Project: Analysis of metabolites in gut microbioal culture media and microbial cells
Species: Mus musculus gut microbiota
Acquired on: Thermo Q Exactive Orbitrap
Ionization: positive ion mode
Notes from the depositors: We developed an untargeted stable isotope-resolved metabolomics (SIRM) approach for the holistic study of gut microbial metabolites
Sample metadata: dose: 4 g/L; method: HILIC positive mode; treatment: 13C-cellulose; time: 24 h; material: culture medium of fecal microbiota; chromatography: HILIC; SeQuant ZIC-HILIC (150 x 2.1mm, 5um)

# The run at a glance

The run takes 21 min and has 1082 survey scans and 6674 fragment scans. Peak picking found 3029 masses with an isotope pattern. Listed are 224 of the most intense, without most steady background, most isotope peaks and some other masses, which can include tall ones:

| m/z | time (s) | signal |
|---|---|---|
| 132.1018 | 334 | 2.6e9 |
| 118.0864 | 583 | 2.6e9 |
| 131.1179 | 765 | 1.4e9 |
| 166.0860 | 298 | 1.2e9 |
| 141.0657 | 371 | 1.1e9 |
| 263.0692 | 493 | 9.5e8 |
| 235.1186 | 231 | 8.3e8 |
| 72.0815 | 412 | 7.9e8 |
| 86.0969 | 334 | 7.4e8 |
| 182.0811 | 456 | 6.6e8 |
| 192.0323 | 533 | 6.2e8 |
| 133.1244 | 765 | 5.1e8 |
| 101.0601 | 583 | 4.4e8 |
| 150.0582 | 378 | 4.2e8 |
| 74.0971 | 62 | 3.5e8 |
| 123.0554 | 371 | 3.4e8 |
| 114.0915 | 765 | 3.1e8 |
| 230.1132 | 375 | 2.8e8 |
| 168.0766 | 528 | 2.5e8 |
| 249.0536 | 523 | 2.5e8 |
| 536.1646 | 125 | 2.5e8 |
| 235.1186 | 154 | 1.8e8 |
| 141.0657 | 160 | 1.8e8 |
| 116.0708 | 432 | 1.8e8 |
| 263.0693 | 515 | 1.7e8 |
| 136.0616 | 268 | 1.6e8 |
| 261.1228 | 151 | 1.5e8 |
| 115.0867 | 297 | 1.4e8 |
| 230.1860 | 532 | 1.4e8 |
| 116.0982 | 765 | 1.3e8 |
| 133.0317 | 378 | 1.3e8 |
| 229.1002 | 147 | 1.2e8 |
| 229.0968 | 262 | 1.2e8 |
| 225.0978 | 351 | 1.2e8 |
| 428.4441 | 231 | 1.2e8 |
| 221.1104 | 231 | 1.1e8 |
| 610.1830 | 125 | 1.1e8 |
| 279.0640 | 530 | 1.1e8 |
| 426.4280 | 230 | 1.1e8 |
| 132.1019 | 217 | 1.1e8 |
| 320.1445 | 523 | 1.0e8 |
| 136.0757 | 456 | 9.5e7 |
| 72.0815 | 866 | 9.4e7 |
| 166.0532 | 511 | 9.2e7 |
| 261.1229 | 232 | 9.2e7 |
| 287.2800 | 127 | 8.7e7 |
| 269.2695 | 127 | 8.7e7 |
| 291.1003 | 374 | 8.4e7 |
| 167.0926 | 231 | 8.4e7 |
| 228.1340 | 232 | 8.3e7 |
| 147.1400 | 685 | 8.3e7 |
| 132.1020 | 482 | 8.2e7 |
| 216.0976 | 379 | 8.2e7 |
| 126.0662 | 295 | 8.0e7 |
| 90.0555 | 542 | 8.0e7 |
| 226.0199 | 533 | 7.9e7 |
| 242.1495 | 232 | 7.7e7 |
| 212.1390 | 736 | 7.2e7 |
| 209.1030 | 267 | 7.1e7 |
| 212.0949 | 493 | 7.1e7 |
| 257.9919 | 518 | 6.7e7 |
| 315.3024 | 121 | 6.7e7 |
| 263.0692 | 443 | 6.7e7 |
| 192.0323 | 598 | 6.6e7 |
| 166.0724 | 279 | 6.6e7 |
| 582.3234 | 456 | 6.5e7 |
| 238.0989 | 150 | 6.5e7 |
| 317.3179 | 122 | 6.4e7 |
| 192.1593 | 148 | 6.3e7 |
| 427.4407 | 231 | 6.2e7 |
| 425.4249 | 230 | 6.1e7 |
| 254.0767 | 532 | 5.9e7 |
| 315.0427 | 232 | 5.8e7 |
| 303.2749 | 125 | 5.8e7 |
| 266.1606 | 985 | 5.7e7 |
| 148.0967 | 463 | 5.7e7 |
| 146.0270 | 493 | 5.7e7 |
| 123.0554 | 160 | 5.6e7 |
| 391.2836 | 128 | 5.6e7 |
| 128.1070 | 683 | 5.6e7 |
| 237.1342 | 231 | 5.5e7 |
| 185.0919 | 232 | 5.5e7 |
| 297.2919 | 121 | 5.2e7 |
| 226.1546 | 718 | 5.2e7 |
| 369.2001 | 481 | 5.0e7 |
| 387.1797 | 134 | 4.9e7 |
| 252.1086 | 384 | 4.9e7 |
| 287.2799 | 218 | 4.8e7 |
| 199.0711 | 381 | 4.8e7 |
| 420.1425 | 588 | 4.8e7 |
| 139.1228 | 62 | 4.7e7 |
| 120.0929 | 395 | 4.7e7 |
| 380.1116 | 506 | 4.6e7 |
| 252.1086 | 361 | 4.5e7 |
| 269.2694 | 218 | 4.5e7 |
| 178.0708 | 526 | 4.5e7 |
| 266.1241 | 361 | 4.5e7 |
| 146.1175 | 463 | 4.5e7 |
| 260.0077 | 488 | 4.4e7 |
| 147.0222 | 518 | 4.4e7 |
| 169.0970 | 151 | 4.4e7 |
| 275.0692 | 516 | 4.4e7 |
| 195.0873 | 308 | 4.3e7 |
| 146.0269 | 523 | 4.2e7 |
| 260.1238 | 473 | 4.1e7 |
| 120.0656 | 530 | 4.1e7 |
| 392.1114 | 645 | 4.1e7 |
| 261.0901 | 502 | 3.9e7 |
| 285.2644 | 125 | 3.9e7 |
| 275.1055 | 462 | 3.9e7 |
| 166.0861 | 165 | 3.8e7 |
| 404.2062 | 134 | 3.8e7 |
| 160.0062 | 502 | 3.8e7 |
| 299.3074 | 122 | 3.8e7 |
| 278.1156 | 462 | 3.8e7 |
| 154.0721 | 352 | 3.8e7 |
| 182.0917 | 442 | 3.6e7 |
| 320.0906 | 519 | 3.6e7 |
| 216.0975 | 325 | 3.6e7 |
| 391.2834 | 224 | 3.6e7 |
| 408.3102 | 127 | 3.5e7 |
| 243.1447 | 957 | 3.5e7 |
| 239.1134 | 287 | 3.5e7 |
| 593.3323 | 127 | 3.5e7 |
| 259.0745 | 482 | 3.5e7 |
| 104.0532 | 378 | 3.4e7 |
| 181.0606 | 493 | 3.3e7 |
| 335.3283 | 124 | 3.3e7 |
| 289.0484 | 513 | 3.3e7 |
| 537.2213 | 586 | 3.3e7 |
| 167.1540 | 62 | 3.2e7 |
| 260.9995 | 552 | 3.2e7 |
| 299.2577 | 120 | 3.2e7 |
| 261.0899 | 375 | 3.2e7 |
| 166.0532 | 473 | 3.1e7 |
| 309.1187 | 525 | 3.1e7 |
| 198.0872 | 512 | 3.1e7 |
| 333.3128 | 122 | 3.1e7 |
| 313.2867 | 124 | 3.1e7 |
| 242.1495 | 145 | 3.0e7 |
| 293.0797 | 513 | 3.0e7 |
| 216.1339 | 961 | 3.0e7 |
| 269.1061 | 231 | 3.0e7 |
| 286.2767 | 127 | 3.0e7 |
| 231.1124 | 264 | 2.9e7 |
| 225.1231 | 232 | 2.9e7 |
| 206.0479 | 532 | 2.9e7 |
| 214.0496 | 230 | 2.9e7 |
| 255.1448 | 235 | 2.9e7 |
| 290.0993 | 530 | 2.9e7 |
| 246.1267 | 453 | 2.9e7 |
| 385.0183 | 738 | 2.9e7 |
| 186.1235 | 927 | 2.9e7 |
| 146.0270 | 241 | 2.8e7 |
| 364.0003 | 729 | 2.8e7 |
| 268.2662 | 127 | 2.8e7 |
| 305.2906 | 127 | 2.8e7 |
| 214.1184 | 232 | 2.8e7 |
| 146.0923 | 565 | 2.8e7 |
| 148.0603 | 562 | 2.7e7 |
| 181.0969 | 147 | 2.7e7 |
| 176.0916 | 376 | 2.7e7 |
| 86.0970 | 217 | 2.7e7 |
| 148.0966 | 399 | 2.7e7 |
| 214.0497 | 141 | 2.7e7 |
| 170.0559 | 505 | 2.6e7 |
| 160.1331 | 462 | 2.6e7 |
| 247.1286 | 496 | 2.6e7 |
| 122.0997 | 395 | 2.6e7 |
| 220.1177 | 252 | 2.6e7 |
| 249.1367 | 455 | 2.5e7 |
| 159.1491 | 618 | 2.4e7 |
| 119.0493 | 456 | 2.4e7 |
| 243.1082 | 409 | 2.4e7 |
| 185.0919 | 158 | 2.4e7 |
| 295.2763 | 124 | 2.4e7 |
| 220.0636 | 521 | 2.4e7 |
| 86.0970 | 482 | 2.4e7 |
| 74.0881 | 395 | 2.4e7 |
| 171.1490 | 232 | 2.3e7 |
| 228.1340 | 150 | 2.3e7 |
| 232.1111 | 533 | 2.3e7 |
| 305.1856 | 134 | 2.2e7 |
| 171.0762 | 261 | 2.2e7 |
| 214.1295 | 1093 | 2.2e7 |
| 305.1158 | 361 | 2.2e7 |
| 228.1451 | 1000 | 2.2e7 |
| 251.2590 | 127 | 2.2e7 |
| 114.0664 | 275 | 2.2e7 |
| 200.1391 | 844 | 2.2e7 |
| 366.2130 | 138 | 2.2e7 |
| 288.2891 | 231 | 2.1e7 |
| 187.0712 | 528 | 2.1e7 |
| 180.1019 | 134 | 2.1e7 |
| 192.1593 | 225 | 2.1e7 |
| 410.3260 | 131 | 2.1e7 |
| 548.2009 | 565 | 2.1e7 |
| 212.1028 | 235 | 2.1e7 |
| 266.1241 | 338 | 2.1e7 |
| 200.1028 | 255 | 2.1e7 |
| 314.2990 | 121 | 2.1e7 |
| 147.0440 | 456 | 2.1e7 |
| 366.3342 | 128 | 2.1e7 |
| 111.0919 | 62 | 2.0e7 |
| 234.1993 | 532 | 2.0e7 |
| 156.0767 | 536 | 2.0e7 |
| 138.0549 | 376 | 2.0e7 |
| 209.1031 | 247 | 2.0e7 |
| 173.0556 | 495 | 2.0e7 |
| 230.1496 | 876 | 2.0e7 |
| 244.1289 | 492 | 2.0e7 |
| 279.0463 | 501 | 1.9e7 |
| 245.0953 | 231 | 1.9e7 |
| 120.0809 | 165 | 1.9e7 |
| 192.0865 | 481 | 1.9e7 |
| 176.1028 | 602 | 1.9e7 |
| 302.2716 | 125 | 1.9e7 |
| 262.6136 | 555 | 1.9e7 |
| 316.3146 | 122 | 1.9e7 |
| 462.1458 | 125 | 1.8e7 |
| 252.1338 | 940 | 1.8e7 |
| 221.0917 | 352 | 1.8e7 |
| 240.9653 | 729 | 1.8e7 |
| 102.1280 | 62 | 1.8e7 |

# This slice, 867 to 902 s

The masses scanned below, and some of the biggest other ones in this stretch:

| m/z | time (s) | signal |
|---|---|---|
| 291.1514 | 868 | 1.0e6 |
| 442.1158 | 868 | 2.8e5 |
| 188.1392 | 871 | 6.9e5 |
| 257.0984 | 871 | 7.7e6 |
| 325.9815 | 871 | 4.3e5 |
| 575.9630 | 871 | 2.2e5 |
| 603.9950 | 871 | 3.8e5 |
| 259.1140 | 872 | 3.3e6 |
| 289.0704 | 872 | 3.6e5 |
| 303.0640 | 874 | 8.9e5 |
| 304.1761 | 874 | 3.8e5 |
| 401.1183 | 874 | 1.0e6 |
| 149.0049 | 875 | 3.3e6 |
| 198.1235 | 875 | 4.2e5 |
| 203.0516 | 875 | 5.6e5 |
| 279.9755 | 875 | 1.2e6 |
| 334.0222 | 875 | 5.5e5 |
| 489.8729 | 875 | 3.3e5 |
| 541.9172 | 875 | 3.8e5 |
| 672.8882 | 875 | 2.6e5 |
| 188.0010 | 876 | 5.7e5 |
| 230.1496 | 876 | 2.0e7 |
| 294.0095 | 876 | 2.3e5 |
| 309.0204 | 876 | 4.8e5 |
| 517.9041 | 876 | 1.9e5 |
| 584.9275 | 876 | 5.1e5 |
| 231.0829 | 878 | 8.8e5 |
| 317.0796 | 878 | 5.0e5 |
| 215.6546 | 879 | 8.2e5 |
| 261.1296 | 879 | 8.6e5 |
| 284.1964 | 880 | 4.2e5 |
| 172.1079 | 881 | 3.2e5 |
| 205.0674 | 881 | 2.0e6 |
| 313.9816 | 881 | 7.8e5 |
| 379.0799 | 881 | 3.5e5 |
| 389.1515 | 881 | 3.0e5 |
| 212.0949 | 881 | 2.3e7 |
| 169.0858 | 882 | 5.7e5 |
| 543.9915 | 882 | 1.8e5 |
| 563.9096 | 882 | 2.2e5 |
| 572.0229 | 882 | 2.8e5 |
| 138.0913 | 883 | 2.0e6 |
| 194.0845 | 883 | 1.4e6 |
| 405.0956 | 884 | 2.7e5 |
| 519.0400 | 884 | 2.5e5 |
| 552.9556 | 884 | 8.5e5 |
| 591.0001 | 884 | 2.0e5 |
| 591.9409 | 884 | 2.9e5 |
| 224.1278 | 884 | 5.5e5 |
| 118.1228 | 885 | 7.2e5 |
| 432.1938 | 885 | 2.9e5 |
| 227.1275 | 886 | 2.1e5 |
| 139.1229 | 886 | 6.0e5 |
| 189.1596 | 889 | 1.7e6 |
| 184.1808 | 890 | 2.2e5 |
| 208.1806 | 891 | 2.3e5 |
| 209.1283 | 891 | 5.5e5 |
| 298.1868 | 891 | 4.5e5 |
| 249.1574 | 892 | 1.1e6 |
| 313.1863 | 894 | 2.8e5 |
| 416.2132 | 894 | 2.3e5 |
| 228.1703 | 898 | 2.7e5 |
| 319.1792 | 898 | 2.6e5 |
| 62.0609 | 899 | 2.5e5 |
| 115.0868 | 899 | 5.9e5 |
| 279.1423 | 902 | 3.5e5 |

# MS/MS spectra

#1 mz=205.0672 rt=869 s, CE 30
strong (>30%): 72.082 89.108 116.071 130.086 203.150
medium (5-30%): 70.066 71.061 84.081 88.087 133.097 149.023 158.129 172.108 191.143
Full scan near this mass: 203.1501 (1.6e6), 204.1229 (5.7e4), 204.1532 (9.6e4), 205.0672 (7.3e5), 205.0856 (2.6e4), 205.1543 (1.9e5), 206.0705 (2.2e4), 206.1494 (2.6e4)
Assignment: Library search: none. No formula scored well.

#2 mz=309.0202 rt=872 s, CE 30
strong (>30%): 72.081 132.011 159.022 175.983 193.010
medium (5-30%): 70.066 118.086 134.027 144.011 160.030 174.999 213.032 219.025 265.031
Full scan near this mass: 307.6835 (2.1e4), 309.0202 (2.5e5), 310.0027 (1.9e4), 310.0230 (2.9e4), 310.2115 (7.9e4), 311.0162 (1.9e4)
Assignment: C9H13N2O6S2+; most likely C9H12N2O6S2 as [M+H]+. No structure assigned.
Assigned peaks:
- 70.066 C4H8N+
- 72.081 C4H10N+
- 132.011 C4H6NO2S+
- 134.027 C4H8NO2S+
- 144.011 C5H6NO2S+
- 159.022 C5H7N2O2S+
- 175.983 C5H6NO2S2+
- 193.010 C5H9N2O2S2+
- 213.032 C8H9N2O3S+
- 219.025 C7H11N2O2S2+
- 265.031 C8H13N2O4S2+

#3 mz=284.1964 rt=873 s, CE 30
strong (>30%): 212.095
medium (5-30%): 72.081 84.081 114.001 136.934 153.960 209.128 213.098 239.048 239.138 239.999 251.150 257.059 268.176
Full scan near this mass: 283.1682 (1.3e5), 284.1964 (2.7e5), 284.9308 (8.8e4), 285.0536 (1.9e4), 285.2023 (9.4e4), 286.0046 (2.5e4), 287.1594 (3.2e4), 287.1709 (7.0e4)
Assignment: Ion formula probably C14H26N3O3+. This spectrum alone may not be enough to confirm it. Some main peaks are unassigned, so the spectrum may be mixed.

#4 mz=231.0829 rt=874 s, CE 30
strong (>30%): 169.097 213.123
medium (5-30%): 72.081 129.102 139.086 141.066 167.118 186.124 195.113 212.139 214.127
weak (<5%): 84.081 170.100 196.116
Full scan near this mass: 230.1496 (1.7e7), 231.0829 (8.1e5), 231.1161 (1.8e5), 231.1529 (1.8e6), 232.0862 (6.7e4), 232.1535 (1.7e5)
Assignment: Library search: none. No formula scored well. The spectrum may be mixed.

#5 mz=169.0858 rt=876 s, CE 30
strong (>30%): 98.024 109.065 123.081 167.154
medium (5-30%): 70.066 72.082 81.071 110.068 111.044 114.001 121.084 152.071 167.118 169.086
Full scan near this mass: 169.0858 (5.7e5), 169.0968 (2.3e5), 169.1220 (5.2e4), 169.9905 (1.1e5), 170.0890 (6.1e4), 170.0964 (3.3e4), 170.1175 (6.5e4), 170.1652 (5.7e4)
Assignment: C9H13O3+; most likely C9H12O3 as [M+H]+. No structure assigned.
Assigned peaks:
- 81.071 C6H9+
- 109.065 C7H9O+
- 111.044 C6H7O2+
- 123.081 C8H11O+
- 169.086 precursor

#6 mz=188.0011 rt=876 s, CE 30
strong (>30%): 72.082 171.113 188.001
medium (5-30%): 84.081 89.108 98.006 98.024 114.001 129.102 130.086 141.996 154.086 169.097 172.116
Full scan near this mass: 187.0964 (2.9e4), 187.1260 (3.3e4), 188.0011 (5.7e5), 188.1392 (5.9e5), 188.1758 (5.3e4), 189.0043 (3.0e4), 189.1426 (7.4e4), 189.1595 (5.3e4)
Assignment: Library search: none. No formula scored well. Small ions: 98.024 C4H4NO2+. The spectrum may be mixed.

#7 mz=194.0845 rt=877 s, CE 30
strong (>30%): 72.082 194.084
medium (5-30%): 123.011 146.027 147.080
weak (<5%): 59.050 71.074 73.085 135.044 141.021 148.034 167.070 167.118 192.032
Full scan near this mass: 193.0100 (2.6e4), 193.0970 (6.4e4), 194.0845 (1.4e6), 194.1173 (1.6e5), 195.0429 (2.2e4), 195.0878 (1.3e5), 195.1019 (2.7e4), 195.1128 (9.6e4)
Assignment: Ion formula probably C7H16NO3S+.
Assigned peaks:
- 72.082 C4H10N+
- 123.011 C3H7O3S+
- 146.027 C5H8NO2S+
- 194.084 precursor

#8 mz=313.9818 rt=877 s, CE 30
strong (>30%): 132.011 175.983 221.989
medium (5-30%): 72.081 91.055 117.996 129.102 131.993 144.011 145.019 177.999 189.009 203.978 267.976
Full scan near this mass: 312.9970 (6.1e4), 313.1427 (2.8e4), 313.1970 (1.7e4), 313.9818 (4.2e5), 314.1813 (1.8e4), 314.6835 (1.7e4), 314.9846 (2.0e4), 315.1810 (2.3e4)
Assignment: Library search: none. Formula candidates: C10H9N3O3PS2+ 0.14. Neutral losses: CH2O2 to 267.976. Small ions: 91.055 C7H7+, 72.081 C4H10N+.

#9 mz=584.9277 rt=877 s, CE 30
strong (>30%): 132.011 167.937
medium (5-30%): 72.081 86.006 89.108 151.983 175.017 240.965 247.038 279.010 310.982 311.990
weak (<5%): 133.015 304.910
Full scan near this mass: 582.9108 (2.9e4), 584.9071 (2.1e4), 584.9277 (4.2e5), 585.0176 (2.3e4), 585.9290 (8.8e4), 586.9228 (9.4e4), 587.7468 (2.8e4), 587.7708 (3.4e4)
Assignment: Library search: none. No formula scored well. Small ions: 89.108 C4H13N2+, 72.081 C4H10N+.

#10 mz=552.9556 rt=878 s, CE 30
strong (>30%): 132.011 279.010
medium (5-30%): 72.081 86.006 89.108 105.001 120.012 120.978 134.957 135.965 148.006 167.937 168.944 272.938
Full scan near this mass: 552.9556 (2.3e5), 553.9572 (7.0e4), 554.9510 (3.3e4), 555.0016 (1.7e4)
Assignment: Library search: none. No formula scored well. Small ions: 89.108 C4H13N2+, 72.081 C4H10N+.

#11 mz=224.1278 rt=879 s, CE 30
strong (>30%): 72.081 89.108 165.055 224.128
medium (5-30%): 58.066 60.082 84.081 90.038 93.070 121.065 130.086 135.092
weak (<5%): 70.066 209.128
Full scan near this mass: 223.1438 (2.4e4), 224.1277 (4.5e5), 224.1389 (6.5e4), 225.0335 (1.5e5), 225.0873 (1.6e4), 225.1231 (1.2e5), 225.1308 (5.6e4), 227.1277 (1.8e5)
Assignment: Ion formula probably C12H18NO3+.
Assigned peaks:
- 58.066 C3H8N+
- 60.082 C3H10N+
- 70.066 C4H8N+
- 72.081 C4H10N+
- 84.081 C5H10N+
- 93.070 C7H9+
- 121.065 C8H9O+
- 130.086 C6H12NO2+
- 165.055 C9H9O3+
- 224.128 precursor

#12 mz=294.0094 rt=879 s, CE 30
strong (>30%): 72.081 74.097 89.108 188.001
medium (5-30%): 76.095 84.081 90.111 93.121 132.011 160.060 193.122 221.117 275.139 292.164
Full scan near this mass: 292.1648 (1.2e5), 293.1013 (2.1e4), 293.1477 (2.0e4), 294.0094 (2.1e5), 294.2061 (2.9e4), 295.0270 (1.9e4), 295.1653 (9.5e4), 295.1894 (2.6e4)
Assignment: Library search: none. No formula scored well. Small ions: 89.108 C4H13N2+, 84.081 C5H10N+, 74.097 C4H12N+, 72.081 C4H10N+.

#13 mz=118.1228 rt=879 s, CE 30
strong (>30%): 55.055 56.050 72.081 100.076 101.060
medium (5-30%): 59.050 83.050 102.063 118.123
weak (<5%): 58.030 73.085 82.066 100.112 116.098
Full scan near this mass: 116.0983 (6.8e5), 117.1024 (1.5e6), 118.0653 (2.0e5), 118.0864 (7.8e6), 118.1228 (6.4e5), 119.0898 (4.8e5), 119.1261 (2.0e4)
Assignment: C6H16NO+; most likely C6H15NO as [M+H]+. No structure assigned. Some main peaks are unassigned, so the spectrum may be mixed. The spectrum may be mixed.

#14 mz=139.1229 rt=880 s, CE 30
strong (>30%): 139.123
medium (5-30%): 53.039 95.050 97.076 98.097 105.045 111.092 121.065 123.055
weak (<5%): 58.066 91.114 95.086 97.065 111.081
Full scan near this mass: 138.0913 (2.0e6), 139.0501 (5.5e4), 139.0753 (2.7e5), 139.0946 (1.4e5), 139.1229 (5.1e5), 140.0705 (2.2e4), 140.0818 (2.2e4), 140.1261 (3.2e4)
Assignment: Ion formula probably C8H15N2+. The spectrum may be mixed.

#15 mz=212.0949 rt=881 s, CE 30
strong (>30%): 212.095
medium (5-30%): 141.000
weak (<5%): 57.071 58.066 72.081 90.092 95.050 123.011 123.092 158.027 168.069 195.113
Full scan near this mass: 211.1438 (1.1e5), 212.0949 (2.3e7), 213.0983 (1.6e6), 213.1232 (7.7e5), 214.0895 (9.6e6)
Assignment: Ion formula probably C7H18NO4S+.

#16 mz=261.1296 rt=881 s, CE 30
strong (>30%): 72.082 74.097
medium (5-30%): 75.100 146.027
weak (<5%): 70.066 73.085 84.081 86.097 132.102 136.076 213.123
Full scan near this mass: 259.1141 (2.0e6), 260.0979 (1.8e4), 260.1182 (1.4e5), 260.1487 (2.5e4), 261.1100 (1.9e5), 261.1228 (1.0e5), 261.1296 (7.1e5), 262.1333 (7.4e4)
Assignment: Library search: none. No formula scored well.

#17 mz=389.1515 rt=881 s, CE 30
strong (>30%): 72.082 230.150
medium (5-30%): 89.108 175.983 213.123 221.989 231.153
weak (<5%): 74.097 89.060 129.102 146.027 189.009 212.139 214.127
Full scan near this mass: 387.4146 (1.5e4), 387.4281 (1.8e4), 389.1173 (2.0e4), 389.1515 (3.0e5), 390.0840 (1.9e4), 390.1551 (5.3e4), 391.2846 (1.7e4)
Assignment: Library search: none. No formula scored well. Small ions: 89.108 C4H13N2+, 72.082 C4H10N+.

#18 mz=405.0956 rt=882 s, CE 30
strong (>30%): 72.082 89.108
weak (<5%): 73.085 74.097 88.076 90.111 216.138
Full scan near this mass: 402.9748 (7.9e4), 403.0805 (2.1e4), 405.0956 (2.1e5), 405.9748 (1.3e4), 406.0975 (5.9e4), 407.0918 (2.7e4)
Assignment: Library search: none. Formula candidates: C15H21N2O9S+ 0.21. Small ions: 89.108 C4H13N2+, 72.082 C4H10N+.

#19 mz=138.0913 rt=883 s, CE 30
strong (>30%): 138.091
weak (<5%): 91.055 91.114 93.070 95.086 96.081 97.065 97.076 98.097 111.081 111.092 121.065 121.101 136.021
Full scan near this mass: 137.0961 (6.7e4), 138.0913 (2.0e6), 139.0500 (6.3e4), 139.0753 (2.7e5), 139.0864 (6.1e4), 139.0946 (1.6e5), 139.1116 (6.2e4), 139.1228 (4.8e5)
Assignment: Ion formula C8H12NO+; adduct and structure open.

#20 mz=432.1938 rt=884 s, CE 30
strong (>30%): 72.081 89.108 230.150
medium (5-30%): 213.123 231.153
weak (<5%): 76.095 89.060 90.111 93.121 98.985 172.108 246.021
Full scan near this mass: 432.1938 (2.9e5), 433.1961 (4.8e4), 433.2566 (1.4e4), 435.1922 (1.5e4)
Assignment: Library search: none. No formula scored well. Small ions: 89.108 C4H13N2+, 72.081 C4H10N+.

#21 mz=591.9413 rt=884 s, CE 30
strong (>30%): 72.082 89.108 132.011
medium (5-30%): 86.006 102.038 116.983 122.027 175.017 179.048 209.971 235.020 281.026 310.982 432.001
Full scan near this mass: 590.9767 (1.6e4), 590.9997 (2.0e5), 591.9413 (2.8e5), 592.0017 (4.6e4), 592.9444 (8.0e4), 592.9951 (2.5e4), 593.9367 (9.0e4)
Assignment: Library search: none. No formula scored well. Small ions: 89.108 C4H13N2+, 72.082 C4H10N+.

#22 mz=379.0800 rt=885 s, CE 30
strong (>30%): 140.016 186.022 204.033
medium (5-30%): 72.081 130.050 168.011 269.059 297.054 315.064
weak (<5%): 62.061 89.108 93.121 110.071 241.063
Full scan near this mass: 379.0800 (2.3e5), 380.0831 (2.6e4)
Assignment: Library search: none. Formula candidates: C13H19N2O9S+ 0.32. Neutral losses: CH2O2 + H2O to 315.064. Small ions: 130.050 C5H8NO3+, 72.081 C4H10N+.

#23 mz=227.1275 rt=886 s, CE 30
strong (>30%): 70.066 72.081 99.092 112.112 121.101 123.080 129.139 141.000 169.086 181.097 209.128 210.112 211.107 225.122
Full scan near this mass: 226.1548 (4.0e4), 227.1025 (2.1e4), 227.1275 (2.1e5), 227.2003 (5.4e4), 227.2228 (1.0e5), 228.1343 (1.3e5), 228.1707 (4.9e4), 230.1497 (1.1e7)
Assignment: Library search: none. No formula scored well. Small ions: 121.101 C9H13+, 99.092 C5H11N2+, 72.081 C4H10N+, 70.066 C4H8N+.

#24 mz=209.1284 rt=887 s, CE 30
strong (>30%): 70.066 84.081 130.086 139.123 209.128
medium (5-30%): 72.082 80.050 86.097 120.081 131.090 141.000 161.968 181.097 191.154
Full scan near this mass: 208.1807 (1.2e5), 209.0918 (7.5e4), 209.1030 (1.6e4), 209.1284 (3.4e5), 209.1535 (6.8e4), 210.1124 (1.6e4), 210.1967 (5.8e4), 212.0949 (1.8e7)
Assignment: Tentatively 2-amino-6-pyridin-1-ium-1-ylhexanoic acid, NC(CCCC[n+]1ccccc1)C(=O)O (C11H17N2O2, [M]+).
Candidates for C11H17N2O2 [M]+, with the chance of each:
- 52% 2-amino-6-pyridin-1-ium-1-ylhexanoic acid, NC(CCCC[n+]1ccccc1)C(=O)O
- 48% none of these
Assigned peaks:
- 70.066 C4H8N+
- 72.082 C4H10N+
- 80.050 C5H6N+
- 84.081 C5H10N+
- 86.097 C5H12N+
- 120.081 C8H10N+
- 130.086 C6H12NO2+
- 139.123 C8H15N2+
- 181.097 C9H13N2O2+
- 209.128 precursor

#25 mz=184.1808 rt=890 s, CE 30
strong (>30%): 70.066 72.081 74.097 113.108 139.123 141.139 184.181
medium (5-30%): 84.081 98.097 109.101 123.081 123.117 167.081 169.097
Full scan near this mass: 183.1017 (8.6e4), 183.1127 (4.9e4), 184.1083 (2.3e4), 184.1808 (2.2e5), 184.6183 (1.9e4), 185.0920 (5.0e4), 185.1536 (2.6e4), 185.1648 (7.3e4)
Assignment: C10H22N3+; most likely C10H21N3 as [M+H]+. No structure assigned.
Assigned peaks:
- 70.066 C4H8N+
- 72.081 C4H10N+
- 74.097 C4H12N+
- 84.081 C5H10N+
- 98.097 C6H12N+
- 109.101 C8H13+
- 113.108 C6H13N2+
- 123.117 C9H15+
- 139.123 C8H15N2+
- 141.139 C8H17N2+
- 184.181 precursor

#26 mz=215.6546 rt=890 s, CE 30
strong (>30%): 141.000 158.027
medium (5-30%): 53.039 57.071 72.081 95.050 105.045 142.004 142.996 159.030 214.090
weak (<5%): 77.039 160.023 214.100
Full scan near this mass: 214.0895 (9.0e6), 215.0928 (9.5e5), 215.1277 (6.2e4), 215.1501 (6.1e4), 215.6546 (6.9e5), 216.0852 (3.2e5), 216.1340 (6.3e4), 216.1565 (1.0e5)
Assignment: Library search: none. No formula scored well. The spectrum may be mixed.

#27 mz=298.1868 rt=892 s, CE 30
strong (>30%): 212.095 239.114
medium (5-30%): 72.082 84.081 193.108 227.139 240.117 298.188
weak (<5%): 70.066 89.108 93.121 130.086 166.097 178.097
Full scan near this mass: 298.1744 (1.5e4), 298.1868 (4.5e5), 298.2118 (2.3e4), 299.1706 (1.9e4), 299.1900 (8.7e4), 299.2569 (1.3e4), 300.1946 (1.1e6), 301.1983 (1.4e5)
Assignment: Ion formula probably C13H24N5O3+. Another ion of the same compound would help confirm this.
Assigned peaks:
- 72.082 C4H10N+
- 84.081 C5H10N+
- 166.097 C8H12N3O+
- 193.108 C9H13N4O+
- 227.139 C11H19N2O3+
- 239.114 C10H15N4O3+
- 298.188 precursor

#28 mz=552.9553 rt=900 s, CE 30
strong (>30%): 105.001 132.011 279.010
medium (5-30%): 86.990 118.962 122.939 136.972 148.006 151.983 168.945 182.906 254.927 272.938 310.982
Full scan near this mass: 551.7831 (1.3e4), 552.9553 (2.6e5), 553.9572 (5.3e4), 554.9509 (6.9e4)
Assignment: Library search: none. No formula scored well.

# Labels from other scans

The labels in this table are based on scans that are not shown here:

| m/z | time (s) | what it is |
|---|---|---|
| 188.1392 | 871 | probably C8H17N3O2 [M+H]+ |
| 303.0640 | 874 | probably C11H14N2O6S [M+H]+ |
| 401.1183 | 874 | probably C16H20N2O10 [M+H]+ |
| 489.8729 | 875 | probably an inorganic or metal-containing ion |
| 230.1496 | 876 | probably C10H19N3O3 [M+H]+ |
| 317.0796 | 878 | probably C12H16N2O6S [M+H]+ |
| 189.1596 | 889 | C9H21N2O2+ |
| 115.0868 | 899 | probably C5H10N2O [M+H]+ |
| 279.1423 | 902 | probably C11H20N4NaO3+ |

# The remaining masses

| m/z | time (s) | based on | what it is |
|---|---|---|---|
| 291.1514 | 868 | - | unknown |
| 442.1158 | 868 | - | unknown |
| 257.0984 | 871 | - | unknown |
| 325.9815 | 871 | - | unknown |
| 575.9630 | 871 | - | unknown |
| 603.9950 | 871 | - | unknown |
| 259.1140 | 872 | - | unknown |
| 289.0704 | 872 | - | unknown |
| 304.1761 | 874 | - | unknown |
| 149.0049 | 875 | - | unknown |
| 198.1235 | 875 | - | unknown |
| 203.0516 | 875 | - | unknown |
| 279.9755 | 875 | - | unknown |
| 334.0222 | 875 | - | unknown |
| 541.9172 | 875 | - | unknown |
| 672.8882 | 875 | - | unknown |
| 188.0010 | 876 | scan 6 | unknown |
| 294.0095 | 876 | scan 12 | unknown |
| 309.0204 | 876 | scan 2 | probably C9H12N2O6S2 [M+H]+ |
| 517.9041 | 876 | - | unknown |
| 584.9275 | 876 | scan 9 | unknown |
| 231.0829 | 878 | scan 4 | unknown |
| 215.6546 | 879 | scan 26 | unknown |
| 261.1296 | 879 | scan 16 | unknown |
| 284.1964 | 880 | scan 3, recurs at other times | tentatively C14H26N3O3+ (the spectrum may be mixed) (perhaps background, or a peak's tail) |
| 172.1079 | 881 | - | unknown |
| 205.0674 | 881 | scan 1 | unknown |
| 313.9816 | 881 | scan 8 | unknown |
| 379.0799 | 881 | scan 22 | unknown |
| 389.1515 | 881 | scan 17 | unknown |
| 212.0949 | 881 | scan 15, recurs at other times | tentatively C7H18NO4S+ (perhaps background, or a peak's tail) |
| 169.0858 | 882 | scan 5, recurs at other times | probably C9H12O3 [M+H]+ (perhaps background, or a peak's tail) |
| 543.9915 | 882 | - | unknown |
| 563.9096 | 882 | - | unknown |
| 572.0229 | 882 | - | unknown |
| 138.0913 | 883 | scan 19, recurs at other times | probably C8H12NO+ (perhaps background, or a peak's tail) |
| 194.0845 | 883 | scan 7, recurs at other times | tentatively C7H16NO3S+ (perhaps background, or a peak's tail) |
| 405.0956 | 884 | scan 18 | unknown |
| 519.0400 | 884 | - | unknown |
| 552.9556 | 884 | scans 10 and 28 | unknown |
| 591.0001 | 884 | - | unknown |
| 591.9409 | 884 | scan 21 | unknown |
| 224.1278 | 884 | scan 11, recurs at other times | tentatively C12H18NO3+ (perhaps background, or a peak's tail) |
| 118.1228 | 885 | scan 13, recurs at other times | probably C6H15NO [M+H]+ (the spectrum may be mixed) (perhaps background, or a peak's tail) |
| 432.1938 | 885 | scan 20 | unknown |
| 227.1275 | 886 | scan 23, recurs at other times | unknown (perhaps background, or a peak's tail) |
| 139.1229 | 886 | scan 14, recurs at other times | tentatively C8H15N2+ (the spectrum may be mixed) (perhaps background, or a peak's tail) |
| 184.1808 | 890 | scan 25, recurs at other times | probably C10H21N3 [M+H]+ (perhaps background, or a peak's tail) |
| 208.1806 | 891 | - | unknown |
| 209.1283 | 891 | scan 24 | tentatively 2-amino-6-pyridin-1-ium-1-ylhexanoic acid, C11H17N2O2 [M]+ |
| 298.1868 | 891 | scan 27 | tentatively C13H24N5O3+ |
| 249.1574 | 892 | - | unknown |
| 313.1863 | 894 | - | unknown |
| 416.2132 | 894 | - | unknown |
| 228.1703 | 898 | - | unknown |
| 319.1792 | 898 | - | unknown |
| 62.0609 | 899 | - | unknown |